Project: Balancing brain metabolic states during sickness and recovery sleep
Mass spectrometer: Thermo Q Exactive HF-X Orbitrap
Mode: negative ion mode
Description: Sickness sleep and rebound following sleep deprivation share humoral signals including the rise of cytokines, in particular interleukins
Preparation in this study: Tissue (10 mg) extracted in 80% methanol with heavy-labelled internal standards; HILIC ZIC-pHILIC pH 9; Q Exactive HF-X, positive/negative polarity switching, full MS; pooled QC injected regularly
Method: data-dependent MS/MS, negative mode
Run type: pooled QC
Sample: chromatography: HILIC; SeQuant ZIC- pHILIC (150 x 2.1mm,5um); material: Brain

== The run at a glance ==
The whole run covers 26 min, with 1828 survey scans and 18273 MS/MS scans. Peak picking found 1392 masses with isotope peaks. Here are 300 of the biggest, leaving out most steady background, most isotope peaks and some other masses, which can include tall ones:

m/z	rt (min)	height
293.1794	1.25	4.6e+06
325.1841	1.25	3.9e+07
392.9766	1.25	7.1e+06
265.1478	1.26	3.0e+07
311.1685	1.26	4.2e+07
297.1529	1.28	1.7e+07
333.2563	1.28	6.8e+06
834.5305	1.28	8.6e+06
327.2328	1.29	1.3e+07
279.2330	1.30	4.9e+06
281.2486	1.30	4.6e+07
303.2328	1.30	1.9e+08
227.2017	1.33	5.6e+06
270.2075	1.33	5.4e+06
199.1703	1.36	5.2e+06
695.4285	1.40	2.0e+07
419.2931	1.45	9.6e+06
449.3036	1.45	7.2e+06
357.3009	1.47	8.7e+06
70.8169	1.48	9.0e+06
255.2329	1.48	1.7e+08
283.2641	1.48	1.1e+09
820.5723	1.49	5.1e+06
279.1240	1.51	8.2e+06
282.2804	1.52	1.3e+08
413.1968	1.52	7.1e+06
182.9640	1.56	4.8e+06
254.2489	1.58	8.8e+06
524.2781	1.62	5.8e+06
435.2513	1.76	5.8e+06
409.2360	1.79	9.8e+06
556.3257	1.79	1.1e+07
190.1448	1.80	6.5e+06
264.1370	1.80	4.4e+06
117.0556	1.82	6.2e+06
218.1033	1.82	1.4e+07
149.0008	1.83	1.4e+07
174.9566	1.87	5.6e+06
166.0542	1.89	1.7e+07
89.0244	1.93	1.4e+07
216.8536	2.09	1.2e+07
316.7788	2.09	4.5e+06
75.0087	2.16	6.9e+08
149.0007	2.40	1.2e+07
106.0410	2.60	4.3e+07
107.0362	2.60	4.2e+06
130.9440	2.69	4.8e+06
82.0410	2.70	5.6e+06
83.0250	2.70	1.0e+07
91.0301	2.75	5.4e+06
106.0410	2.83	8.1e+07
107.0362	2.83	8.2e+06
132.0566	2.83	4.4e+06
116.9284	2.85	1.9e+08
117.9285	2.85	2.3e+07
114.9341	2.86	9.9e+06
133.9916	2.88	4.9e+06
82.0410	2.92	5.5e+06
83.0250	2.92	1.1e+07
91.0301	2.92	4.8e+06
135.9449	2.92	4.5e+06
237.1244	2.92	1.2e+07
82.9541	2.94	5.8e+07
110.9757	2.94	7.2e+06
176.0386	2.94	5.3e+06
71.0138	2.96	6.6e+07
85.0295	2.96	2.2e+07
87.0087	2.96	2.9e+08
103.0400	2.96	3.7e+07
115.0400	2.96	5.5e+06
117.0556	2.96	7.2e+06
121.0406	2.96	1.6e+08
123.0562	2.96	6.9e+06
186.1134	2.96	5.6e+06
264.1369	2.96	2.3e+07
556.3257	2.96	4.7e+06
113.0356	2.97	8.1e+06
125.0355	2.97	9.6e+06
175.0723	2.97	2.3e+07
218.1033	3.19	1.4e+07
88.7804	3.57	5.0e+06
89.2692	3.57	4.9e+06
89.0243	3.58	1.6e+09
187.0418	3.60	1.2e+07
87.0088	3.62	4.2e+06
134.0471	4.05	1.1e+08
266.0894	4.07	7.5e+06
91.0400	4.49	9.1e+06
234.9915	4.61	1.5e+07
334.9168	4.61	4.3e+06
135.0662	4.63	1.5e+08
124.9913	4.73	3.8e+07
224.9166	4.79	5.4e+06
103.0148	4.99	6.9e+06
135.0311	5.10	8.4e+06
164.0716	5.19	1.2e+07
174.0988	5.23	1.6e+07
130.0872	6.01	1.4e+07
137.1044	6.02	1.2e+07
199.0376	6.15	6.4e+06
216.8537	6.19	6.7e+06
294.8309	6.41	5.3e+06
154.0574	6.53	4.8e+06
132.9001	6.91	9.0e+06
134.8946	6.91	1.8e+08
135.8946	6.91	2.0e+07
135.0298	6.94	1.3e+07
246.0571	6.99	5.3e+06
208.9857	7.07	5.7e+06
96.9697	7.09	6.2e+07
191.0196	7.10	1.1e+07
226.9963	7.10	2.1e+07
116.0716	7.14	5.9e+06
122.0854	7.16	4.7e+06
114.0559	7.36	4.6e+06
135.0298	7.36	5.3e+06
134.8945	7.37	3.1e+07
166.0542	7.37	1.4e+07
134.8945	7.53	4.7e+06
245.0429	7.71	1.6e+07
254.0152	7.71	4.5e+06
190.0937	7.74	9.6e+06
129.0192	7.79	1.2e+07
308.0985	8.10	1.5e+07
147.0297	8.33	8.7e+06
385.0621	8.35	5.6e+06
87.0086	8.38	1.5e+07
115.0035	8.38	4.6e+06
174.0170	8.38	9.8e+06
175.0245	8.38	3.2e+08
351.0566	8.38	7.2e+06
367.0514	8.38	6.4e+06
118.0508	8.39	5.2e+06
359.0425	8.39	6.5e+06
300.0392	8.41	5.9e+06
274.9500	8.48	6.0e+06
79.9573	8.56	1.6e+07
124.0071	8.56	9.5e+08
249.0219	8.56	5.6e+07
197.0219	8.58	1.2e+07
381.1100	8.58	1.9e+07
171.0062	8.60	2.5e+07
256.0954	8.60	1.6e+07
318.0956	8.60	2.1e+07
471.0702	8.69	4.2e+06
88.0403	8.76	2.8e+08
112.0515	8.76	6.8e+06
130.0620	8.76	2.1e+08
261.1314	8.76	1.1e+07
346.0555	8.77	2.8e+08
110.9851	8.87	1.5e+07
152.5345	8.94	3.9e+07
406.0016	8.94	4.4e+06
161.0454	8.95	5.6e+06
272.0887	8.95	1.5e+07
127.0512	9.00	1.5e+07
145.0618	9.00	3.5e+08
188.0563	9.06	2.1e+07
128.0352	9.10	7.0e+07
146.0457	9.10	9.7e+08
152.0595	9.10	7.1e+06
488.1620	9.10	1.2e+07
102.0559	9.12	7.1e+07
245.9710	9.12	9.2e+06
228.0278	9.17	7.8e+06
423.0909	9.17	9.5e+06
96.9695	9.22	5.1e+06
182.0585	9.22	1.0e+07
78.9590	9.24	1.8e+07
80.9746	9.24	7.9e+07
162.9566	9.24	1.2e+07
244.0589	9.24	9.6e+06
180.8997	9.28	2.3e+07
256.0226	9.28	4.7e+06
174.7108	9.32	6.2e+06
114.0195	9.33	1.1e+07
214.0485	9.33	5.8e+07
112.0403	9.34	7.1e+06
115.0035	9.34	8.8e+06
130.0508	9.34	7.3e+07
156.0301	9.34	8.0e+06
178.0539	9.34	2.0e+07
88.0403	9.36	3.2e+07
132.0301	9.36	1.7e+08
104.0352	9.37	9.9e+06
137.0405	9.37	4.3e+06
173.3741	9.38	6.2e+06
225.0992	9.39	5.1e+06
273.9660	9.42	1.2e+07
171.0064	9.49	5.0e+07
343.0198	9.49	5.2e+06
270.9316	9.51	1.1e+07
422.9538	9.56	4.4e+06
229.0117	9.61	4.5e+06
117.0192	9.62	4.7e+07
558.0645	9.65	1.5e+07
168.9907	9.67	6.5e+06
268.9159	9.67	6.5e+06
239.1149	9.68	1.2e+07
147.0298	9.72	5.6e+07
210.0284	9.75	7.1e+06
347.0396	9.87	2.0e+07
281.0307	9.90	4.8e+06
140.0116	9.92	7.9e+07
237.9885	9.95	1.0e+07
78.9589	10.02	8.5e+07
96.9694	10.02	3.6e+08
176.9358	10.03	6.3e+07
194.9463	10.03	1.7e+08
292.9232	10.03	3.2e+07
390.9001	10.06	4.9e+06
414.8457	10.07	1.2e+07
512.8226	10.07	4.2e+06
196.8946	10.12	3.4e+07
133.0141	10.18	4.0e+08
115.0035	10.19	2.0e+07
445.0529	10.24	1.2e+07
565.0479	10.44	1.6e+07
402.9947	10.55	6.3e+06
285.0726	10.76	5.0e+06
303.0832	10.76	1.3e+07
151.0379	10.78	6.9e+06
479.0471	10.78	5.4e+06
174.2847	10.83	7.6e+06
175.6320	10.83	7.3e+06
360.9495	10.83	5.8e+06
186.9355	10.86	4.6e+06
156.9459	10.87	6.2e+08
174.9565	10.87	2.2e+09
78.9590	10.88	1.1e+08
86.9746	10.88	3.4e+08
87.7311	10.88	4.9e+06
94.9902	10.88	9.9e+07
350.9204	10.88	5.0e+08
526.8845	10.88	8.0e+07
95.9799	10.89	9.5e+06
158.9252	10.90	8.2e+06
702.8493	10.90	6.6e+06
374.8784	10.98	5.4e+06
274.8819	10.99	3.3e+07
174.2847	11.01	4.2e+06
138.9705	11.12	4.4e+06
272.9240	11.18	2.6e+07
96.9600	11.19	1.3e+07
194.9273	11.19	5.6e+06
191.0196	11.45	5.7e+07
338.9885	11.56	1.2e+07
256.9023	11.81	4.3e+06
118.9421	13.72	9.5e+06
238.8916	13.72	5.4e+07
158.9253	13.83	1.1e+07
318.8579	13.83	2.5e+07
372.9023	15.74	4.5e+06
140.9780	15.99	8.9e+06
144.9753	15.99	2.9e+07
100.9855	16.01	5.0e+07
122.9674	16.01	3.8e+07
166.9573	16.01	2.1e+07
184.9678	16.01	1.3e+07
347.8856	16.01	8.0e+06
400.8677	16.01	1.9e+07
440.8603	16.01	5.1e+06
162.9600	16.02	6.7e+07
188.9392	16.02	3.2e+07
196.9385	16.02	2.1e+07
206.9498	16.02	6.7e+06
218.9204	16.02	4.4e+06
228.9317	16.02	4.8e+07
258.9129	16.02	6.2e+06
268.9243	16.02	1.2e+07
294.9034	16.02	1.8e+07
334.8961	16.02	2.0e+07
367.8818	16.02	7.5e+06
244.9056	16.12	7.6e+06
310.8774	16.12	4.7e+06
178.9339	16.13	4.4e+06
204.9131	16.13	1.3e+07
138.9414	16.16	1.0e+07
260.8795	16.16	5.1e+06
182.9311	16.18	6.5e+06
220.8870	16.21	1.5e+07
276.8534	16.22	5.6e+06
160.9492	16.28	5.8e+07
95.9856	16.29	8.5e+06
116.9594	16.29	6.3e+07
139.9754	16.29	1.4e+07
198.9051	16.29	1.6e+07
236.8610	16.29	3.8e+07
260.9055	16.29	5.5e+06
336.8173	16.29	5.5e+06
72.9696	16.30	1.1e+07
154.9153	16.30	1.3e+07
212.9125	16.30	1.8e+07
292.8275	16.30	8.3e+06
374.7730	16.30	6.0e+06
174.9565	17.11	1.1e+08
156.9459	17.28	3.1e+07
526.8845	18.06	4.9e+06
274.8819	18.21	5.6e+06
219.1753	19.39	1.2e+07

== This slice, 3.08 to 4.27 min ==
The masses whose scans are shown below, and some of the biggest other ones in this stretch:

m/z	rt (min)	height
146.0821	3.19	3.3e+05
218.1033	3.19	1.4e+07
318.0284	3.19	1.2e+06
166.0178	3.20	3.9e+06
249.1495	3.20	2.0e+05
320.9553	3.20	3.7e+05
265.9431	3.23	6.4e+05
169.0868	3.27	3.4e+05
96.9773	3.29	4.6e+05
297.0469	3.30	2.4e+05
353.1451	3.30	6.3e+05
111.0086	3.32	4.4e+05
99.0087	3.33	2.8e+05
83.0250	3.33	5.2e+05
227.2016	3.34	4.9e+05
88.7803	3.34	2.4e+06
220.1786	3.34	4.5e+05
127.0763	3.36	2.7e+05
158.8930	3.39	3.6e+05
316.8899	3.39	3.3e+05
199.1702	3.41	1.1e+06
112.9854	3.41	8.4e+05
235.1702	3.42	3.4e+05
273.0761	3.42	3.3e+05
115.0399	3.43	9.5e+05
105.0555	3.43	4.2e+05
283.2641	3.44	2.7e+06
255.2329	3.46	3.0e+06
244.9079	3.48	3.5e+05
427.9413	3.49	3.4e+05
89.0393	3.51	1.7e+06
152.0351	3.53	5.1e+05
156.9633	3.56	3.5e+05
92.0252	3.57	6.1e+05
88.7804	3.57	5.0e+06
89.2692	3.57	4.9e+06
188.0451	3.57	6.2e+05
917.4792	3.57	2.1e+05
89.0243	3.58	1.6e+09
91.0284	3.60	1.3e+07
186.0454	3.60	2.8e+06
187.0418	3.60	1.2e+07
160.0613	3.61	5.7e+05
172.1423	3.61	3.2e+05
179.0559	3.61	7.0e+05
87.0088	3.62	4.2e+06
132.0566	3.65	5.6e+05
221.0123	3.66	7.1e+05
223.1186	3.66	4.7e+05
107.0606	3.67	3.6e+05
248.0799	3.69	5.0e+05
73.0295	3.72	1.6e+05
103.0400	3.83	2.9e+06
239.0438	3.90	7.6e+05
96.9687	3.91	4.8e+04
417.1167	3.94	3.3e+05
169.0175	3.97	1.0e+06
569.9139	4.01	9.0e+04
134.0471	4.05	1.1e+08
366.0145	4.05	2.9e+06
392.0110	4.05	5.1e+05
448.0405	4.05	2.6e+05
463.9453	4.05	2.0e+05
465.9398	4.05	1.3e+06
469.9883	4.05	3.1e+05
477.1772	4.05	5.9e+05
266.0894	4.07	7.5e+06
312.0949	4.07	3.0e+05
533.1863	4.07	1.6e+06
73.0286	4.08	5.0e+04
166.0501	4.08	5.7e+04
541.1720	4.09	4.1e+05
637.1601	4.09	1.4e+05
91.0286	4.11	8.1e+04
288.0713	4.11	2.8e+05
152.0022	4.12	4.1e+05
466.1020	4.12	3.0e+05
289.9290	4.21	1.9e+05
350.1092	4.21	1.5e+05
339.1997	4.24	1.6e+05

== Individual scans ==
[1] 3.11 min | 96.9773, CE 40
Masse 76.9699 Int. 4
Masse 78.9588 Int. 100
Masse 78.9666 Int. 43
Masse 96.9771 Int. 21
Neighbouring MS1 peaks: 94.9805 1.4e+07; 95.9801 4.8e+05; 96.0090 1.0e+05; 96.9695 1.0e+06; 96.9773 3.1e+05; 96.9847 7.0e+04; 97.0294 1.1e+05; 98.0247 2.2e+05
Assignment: Reads as inorganic or metal-containing ion. The spectrum may be mixed.

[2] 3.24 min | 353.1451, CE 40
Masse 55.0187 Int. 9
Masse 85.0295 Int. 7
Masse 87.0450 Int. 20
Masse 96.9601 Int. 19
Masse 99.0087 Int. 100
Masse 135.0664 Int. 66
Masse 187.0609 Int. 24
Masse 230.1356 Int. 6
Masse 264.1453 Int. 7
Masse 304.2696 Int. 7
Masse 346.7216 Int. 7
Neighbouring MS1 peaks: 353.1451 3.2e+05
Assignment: The ion is C14H25O10-.
Peak formulas, by exact mass:
  55.0187: C3H3O-
  85.0295: C4H5O2-
  87.0450: C4H7O2-
  99.0087: C4H3O3-
  135.0664: C5H11O4-
  187.0609: C8H11O5-

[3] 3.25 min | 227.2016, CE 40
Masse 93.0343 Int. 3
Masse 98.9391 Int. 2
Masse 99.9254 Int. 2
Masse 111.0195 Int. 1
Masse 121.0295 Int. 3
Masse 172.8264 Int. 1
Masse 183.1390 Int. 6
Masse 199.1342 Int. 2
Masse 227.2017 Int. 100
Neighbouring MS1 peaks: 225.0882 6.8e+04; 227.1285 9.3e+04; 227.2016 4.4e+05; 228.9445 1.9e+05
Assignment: Ion C14H27O2-, likely [M-H]- of C14H28O2; structure open.

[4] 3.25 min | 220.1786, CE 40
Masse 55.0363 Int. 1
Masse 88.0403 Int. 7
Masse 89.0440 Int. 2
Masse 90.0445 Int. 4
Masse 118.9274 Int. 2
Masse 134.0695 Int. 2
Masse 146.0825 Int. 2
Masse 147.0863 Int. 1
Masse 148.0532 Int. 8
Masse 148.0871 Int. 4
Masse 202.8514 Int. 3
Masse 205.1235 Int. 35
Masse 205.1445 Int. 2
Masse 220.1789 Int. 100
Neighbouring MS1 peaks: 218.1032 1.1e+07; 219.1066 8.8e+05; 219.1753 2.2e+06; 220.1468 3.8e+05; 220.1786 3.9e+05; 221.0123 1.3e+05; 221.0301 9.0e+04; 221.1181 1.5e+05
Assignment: Formula: undetermined. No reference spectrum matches. The spectrum may be mixed.

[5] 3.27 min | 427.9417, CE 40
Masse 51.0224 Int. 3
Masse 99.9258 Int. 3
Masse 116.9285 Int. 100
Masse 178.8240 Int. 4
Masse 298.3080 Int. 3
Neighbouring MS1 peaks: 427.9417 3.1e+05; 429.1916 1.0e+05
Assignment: Reads as inorganic or metal-containing ion.

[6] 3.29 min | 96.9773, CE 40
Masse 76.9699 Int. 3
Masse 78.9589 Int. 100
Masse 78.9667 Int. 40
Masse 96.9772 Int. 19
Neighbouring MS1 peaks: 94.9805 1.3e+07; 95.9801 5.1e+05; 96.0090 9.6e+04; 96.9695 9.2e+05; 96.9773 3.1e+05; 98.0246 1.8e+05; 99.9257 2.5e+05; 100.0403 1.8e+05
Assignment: Reads as inorganic or metal-containing ion. This scan alone may not settle the call. The spectrum may be mixed.

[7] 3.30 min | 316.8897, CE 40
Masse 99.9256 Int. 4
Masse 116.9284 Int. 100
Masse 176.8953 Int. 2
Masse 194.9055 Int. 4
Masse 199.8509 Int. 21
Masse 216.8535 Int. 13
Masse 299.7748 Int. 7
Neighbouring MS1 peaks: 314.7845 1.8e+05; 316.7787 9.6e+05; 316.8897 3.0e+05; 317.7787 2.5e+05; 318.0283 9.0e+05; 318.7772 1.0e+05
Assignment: Reads as inorganic or metal-containing ion. The spectrum may be mixed.

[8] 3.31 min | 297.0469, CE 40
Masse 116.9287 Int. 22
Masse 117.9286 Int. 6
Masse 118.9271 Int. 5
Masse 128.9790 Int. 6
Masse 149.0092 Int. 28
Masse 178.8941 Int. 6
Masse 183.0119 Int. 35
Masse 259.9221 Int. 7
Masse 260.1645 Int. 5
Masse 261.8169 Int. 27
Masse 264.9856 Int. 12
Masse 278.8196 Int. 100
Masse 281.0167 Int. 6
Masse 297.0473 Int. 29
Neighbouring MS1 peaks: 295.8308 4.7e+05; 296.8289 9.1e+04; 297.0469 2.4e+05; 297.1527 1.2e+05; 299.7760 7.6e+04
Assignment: Reads as inorganic or metal-containing ion.

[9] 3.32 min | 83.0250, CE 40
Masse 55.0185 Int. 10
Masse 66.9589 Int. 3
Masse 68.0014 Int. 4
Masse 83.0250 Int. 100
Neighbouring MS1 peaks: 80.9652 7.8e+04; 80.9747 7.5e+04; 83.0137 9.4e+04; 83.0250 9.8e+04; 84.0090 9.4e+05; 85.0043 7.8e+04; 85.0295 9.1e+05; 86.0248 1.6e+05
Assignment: Ion C3H3N2O-, likely [M-H]- of C3H4N2O; structure open.

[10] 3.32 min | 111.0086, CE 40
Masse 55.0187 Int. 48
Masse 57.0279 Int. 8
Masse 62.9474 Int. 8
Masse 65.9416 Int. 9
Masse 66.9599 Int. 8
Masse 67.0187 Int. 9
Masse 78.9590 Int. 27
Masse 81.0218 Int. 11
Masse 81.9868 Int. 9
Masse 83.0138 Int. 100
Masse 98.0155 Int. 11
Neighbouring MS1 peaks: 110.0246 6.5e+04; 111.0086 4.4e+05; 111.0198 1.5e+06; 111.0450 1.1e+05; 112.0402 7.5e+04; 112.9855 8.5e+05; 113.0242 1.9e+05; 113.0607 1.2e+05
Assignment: Ion C5H3O3-, likely [M-H]- of C5H4O3; structure open. This scan alone may not settle the call. The spectrum may be mixed.
Structure candidates for C5H4O3 [M-H]-, most likely first:
  2-hydroxyfuran-3-carbaldehyde, O=Cc1ccoc1O, p=6%
  4-hydroxyfuran-2-carbaldehyde, O=Cc1cc(O)co1, p=6%
  3-hydroxyfuran-2-carbaldehyde, O=Cc1occc1O, p=5%
  3-hydroxy-2H-pyran-2-one, O=c1occcc1O, p=5%
  5-hydroxycyclopent-3-ene-1,2-dione, O=C1C=CC(O)C1=O (in silico), p=3%
  not listed, p=75%
Peak formulas, by exact mass:
  55.0187: C3H3O- (loss of C2O2)
  67.0187: C4H3O- (loss of CO2)
  83.0138: C4H3O2- (loss of CO)

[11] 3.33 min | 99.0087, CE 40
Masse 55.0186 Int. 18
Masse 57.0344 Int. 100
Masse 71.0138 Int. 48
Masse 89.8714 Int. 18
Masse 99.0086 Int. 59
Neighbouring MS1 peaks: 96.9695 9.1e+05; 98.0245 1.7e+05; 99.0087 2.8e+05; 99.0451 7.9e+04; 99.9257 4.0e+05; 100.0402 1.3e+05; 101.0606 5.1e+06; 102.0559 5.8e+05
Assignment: Ion C4H3O3-, likely [M-H]- of C4H4O3; structure open.

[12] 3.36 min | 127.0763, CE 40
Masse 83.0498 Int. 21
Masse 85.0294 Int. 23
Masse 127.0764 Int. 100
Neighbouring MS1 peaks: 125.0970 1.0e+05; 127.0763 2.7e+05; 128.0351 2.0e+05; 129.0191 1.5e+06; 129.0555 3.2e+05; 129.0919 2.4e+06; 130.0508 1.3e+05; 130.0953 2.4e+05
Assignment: Ion C7H11O2-, likely [M-H]- of C7H12O2; structure open.
Peak formulas, by exact mass:
  83.0498: C5H7O- (loss of C2H4O)
  85.0294: C4H5O2- (loss of C3H6)
  127.0764: precursor

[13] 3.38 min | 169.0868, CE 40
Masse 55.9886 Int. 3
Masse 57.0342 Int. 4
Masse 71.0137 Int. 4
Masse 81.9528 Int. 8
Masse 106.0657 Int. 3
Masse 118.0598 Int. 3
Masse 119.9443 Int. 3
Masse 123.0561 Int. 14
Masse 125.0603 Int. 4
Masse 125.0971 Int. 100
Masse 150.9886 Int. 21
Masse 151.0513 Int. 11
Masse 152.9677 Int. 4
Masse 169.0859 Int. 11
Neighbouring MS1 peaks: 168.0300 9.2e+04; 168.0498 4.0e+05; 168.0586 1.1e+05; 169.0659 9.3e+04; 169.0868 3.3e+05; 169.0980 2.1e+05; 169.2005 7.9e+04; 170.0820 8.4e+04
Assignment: Precursor loses CO2 to 125.0971. Candidate ion formulas, none certain: C9H13O3- 0.62. The first would be C9H14O3 as [M-H]-. If C9H13O3-: peaks explained: 125.0971 C8H13O-, 71.0137 C3H3O2-, 57.0342 C3H5O-. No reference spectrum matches. The spectrum may be mixed.

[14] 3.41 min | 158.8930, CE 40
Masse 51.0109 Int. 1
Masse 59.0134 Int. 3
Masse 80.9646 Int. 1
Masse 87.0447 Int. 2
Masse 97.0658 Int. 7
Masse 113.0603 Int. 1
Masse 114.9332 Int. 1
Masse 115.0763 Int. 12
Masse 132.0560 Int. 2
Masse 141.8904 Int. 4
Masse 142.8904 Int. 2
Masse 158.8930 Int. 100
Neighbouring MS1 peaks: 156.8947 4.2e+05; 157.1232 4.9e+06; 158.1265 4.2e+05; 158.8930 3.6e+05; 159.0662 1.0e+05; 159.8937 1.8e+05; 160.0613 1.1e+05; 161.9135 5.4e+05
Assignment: Formula: undetermined. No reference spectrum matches.

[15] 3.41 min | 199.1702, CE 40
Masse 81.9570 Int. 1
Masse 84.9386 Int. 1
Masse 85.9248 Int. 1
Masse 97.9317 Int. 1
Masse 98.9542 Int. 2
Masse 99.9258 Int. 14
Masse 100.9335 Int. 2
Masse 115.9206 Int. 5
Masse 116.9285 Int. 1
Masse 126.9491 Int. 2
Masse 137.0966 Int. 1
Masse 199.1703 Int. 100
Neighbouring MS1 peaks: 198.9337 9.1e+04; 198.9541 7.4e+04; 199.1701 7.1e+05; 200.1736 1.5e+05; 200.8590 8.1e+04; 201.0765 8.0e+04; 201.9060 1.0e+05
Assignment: The ion is C12H23O2-.

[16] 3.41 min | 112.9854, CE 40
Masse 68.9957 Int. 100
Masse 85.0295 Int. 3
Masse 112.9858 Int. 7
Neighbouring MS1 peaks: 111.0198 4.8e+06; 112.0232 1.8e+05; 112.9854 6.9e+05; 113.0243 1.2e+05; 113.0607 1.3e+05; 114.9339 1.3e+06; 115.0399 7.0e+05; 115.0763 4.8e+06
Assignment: Tentatively Trifluoroacetic acid, O=C(O)C(F)(F)F or a related isomer (C2HF3O2, [M-H]-).
Structure candidates for C2HF3O2 [M-H]-, most likely first:
  Trifluoroacetic acid, O=C(O)C(F)(F)F, p=49%
  not listed, p=51%
Peak formulas, by exact mass:
  68.9957: CF3- (loss of CO2)
  112.9858: precursor

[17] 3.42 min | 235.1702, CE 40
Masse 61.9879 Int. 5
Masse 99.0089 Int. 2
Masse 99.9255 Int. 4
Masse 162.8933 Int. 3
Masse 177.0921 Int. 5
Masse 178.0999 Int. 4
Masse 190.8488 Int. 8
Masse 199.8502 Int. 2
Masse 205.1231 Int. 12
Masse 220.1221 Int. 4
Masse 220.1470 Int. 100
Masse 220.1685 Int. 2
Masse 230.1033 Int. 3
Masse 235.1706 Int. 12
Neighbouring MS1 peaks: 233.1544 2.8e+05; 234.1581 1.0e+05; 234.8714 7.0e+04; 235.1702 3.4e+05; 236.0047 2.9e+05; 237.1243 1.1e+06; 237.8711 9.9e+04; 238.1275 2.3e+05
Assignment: Candidate ion formulas, none certain: C15H23O2- 0.70. The first would be C15H24O2 as [M-H]-. If C15H23O2-: assigned product ions: 205.1231 C13H17O2-, 177.0921 C11H13O2-. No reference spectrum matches.

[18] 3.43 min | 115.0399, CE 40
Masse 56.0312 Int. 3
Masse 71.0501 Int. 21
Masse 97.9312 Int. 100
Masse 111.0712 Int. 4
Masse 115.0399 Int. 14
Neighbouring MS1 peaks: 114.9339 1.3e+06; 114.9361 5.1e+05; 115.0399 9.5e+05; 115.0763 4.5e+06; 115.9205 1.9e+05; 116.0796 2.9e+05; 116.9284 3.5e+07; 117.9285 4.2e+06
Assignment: Ion C5H7O3-, likely [M-H]- of C5H8O3; structure open. The spectrum may be mixed.

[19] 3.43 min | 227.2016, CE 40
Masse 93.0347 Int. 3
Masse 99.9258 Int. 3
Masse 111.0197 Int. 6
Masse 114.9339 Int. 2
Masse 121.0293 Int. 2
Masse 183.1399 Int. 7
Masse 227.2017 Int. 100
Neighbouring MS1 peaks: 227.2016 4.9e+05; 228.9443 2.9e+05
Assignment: Ion C14H27O2-, likely [M-H]- of C14H28O2; structure open.

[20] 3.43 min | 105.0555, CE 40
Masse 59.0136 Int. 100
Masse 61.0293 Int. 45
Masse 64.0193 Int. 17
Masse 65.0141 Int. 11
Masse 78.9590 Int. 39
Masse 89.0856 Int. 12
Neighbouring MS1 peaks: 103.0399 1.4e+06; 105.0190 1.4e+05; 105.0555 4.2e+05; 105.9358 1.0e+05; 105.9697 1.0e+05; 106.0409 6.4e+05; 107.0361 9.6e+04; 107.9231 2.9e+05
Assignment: Precursor loses C2H6O to 59.0136. Formula: undetermined. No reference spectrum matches.

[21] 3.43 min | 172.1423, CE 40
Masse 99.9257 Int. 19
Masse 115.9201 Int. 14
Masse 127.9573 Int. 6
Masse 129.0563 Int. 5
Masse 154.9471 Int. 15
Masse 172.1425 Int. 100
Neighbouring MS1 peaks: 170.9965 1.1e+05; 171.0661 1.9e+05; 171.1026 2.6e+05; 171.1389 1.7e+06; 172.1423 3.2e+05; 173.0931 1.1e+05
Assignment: The ion is C10H19O2-. What was isolated is the M+1 isotope of that ion.

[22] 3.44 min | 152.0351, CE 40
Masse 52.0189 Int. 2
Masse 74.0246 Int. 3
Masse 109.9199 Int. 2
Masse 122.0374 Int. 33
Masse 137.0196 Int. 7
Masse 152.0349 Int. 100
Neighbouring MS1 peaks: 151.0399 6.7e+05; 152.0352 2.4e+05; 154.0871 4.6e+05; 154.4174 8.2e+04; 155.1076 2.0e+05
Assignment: Ion C7H6NO3-, likely [M-H]- of C7H7NO3; structure open.

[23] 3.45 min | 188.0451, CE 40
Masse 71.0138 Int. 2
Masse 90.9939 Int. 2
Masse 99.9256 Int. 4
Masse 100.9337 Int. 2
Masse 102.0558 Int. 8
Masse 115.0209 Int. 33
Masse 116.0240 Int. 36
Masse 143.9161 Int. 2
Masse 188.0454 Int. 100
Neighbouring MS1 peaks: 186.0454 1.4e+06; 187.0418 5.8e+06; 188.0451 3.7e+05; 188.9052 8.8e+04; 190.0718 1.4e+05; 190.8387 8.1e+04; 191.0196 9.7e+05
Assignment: Formula: undetermined. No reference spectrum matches.

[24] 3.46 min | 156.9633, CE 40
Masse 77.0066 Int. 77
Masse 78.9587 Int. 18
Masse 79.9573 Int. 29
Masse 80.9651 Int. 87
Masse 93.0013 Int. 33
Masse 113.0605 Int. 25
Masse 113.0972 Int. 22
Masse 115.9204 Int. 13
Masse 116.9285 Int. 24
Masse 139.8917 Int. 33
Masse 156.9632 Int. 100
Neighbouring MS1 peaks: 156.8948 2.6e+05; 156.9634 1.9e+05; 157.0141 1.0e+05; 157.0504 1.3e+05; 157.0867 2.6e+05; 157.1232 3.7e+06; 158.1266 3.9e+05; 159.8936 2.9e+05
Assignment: Tentative composition C2H5O4S2-. The spectrum may be mixed.
Structure candidates for C2H6O4S2 [M-H]-, most likely first:
  1-hydroxy-2-sulfosulfanylethane, O=S(=O)(O)SCCO, p=20%
  not listed, p=80%
Peak formulas, by exact mass:
  77.0066: C2H5OS- (loss of SO3)
  80.9651: HO3S- (loss of C2H4OS)
  93.0013: C2H5O2S- (loss of O2S)
  156.9632: precursor

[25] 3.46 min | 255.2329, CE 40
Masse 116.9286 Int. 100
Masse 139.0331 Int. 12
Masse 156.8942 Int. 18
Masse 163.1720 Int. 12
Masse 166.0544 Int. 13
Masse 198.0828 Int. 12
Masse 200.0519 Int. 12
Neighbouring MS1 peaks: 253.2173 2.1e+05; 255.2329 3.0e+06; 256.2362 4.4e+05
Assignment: Ion C16H31O2-, likely [M-H]- of C16H32O2; structure open. Much of the strong signal is not assigned to this ion.

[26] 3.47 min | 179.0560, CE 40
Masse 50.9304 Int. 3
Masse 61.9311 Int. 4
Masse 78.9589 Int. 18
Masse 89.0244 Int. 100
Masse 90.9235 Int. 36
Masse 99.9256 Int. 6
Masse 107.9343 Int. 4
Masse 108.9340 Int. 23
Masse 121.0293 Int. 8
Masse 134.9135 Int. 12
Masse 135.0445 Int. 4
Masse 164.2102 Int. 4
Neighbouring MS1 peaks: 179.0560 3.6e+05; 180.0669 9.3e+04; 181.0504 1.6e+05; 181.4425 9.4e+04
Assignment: The ion is C6H11O6-.
Peak formulas, by exact mass:
  89.0244: C3H5O3- (loss of C3H6O3)

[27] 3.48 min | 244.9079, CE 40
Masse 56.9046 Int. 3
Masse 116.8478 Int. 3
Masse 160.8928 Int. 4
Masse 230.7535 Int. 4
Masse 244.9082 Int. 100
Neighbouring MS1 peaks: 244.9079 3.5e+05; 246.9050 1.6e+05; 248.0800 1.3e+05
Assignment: Tentative composition C8Cl3N2O-.

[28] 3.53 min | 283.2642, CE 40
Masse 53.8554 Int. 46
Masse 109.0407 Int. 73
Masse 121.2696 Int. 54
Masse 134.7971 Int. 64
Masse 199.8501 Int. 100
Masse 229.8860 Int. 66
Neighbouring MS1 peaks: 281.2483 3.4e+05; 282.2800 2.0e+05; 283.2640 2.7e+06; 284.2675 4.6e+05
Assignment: The ion is C18H35O2-. Much of the strong signal is not assigned to this ion.

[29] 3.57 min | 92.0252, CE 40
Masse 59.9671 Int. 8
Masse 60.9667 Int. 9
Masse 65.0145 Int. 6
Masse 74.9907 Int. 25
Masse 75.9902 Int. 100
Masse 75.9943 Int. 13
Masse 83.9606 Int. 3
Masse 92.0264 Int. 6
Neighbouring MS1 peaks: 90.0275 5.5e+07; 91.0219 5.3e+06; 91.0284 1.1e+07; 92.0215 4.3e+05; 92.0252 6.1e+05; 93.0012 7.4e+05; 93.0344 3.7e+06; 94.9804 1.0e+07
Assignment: The ion is C4H2N3-. May be an in-source fragment. Much of the strong signal is not assigned to this ion.

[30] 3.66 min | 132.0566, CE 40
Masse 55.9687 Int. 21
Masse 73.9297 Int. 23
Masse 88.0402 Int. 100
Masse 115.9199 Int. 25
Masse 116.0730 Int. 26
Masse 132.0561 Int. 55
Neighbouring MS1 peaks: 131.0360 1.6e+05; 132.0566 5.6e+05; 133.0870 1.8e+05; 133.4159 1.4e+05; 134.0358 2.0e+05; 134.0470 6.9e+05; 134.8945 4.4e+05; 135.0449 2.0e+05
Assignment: Tentative composition C7H6N3-. Much of the strong signal is not assigned to this ion.

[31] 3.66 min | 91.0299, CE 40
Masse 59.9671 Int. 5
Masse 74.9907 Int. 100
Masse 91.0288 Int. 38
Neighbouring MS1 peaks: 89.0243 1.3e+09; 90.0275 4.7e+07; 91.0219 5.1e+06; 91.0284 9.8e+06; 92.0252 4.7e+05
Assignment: Tentative composition C5H3N2-. May be an in-source fragment. Much of the strong signal is not assigned to this ion.

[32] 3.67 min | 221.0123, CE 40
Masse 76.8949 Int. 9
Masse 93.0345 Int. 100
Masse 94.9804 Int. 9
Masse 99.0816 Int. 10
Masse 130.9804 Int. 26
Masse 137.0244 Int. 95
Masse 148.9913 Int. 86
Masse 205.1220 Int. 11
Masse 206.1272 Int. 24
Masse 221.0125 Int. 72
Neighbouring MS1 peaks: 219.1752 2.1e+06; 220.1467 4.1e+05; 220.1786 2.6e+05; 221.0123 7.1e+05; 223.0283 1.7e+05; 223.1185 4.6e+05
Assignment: Candidate ion formulas, none certain: C7H9O6S- 0.88. The first would be C7H10O6S as [M-H]-. If C7H9O6S-: peaks explained: 148.9913 C4H5O4S-, 137.0244 C7H5O3-, 130.9804 C4H3O3S-, 94.9804 CH3O3S-, 93.0345 C6H5O-. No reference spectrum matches.

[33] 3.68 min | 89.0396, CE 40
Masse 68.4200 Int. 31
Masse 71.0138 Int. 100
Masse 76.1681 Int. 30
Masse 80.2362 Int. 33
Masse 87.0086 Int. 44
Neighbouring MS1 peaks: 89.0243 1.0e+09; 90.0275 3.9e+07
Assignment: Tentative composition C7H5-. This ion alone may not settle the call. The spectrum may be mixed.

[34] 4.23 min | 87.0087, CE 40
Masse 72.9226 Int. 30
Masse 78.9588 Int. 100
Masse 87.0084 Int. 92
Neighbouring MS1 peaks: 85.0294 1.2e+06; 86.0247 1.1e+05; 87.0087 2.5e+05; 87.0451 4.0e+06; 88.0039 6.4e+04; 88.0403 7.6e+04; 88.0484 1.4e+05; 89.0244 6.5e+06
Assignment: Tentative composition C3H3O3-. This scan alone may not settle the call. The spectrum may be mixed.

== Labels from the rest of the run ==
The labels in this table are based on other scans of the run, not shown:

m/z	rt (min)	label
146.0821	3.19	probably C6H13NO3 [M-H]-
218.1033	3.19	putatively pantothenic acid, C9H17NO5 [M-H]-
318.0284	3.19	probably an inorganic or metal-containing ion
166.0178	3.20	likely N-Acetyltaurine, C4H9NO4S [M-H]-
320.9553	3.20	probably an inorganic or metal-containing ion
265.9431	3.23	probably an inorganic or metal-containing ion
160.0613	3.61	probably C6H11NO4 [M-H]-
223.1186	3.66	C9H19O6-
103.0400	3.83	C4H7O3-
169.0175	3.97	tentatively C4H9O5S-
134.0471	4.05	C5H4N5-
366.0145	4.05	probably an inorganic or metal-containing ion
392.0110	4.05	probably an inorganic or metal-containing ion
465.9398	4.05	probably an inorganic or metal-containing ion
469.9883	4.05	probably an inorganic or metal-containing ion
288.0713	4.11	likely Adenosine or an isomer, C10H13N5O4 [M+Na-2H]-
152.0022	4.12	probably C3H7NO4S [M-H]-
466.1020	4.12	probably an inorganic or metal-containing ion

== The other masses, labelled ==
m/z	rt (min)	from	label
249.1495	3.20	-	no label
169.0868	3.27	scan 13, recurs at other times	no label (perhaps background, or a peak's tail)
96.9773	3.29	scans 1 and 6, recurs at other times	probably an inorganic or metal-containing ion (perhaps background, or a peak's tail)
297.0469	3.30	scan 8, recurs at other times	probably an inorganic or metal-containing ion (perhaps background, or a peak's tail)
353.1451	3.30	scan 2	C14H25O10-
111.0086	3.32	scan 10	probably C5H4O3 [M-H]- (the spectrum may be mixed)
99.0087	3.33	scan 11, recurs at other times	probably C4H4O3 [M-H]- (perhaps background, or a peak's tail)
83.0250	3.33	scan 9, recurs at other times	probably C3H4N2O [M-H]- (perhaps background, or a peak's tail)
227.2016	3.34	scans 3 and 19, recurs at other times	probably C14H28O2 [M-H]- (perhaps background, or a peak's tail)
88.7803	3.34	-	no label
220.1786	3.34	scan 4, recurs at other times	no label (perhaps background, or a peak's tail)
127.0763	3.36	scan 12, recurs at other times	probably C7H12O2 [M-H]- (perhaps background, or a peak's tail)
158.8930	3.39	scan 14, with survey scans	probably an isotope peak of 156.8947
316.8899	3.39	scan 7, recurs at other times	probably an inorganic or metal-containing ion (perhaps background, or a peak's tail)
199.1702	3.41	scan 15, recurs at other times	probably C12H23O2- (perhaps background, or a peak's tail)
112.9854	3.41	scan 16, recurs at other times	tentatively Trifluoroacetic acid or an isomer, C2HF3O2 [M-H]-, usually a lab contaminant (perhaps background, or a peak's tail)
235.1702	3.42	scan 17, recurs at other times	no label (perhaps background, or a peak's tail)
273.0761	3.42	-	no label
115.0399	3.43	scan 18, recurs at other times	probably C5H8O3 [M-H]- (the spectrum may be mixed) (perhaps background, or a peak's tail)
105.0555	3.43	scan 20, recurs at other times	no label (perhaps background, or a peak's tail)
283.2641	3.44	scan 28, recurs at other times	probably C18H35O2- (the spectrum may be mixed) (perhaps background, or a peak's tail)
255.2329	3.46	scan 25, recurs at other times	probably C16H32O2 [M-H]- (the spectrum may be mixed) (perhaps background, or a peak's tail)
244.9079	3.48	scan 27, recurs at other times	tentatively C8Cl3N2O- (perhaps background, or a peak's tail)
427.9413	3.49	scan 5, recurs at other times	probably an inorganic or metal-containing ion (perhaps background, or a peak's tail)
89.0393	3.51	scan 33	tentatively C7H5- (the spectrum may be mixed)
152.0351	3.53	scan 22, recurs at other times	probably C7H7NO3 [M-H]- (perhaps background, or a peak's tail)
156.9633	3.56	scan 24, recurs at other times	tentatively C2H5O4S2- (the spectrum may be mixed) (perhaps background, or a peak's tail)
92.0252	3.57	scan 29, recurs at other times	probably C4H2N3- (the spectrum may be mixed) (perhaps background, or a peak's tail)
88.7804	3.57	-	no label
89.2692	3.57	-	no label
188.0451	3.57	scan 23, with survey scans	probably an isotope peak of 187.0418
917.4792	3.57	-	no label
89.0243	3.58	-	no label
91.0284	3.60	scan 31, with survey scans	probably an isotope peak of 89.0243, and not the ion that its scan alone suggests
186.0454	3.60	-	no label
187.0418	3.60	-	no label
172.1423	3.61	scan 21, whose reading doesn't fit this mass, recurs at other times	no label (perhaps background, or a peak's tail)
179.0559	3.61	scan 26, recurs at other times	C6H11O6- (perhaps background, or a peak's tail)
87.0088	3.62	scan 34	tentatively C3H3O3- (the spectrum may be mixed)
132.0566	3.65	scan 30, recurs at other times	tentatively C7H6N3- (the spectrum may be mixed) (perhaps background, or a peak's tail)
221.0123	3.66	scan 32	no label
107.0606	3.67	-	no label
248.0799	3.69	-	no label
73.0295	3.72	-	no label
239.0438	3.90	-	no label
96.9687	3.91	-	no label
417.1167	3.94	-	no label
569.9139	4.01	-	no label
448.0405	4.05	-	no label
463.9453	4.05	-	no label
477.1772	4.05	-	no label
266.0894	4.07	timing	probably [M-H]- of the molecule that gives 288.0713 (likely Adenosine or an isomer)
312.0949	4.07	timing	probably [M+HCOO]- of the molecule that gives 288.0713 (likely Adenosine or an isomer)
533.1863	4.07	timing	probably [2M-H]- of the molecule that gives 288.0713 (likely Adenosine or an isomer)
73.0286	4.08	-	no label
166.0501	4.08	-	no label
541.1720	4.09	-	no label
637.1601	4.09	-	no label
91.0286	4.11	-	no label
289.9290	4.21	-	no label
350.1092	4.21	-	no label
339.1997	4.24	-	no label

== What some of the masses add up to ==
- At 4.11 min, 4 masses probably come from one molecule, likely Adenosine or an isomer (C10H13N5O4): 288.0713 [M+Na-2H]-, 266.0894 [M-H]-, 312.0949 [M+HCOO]- and 533.1863 [2M-H]-.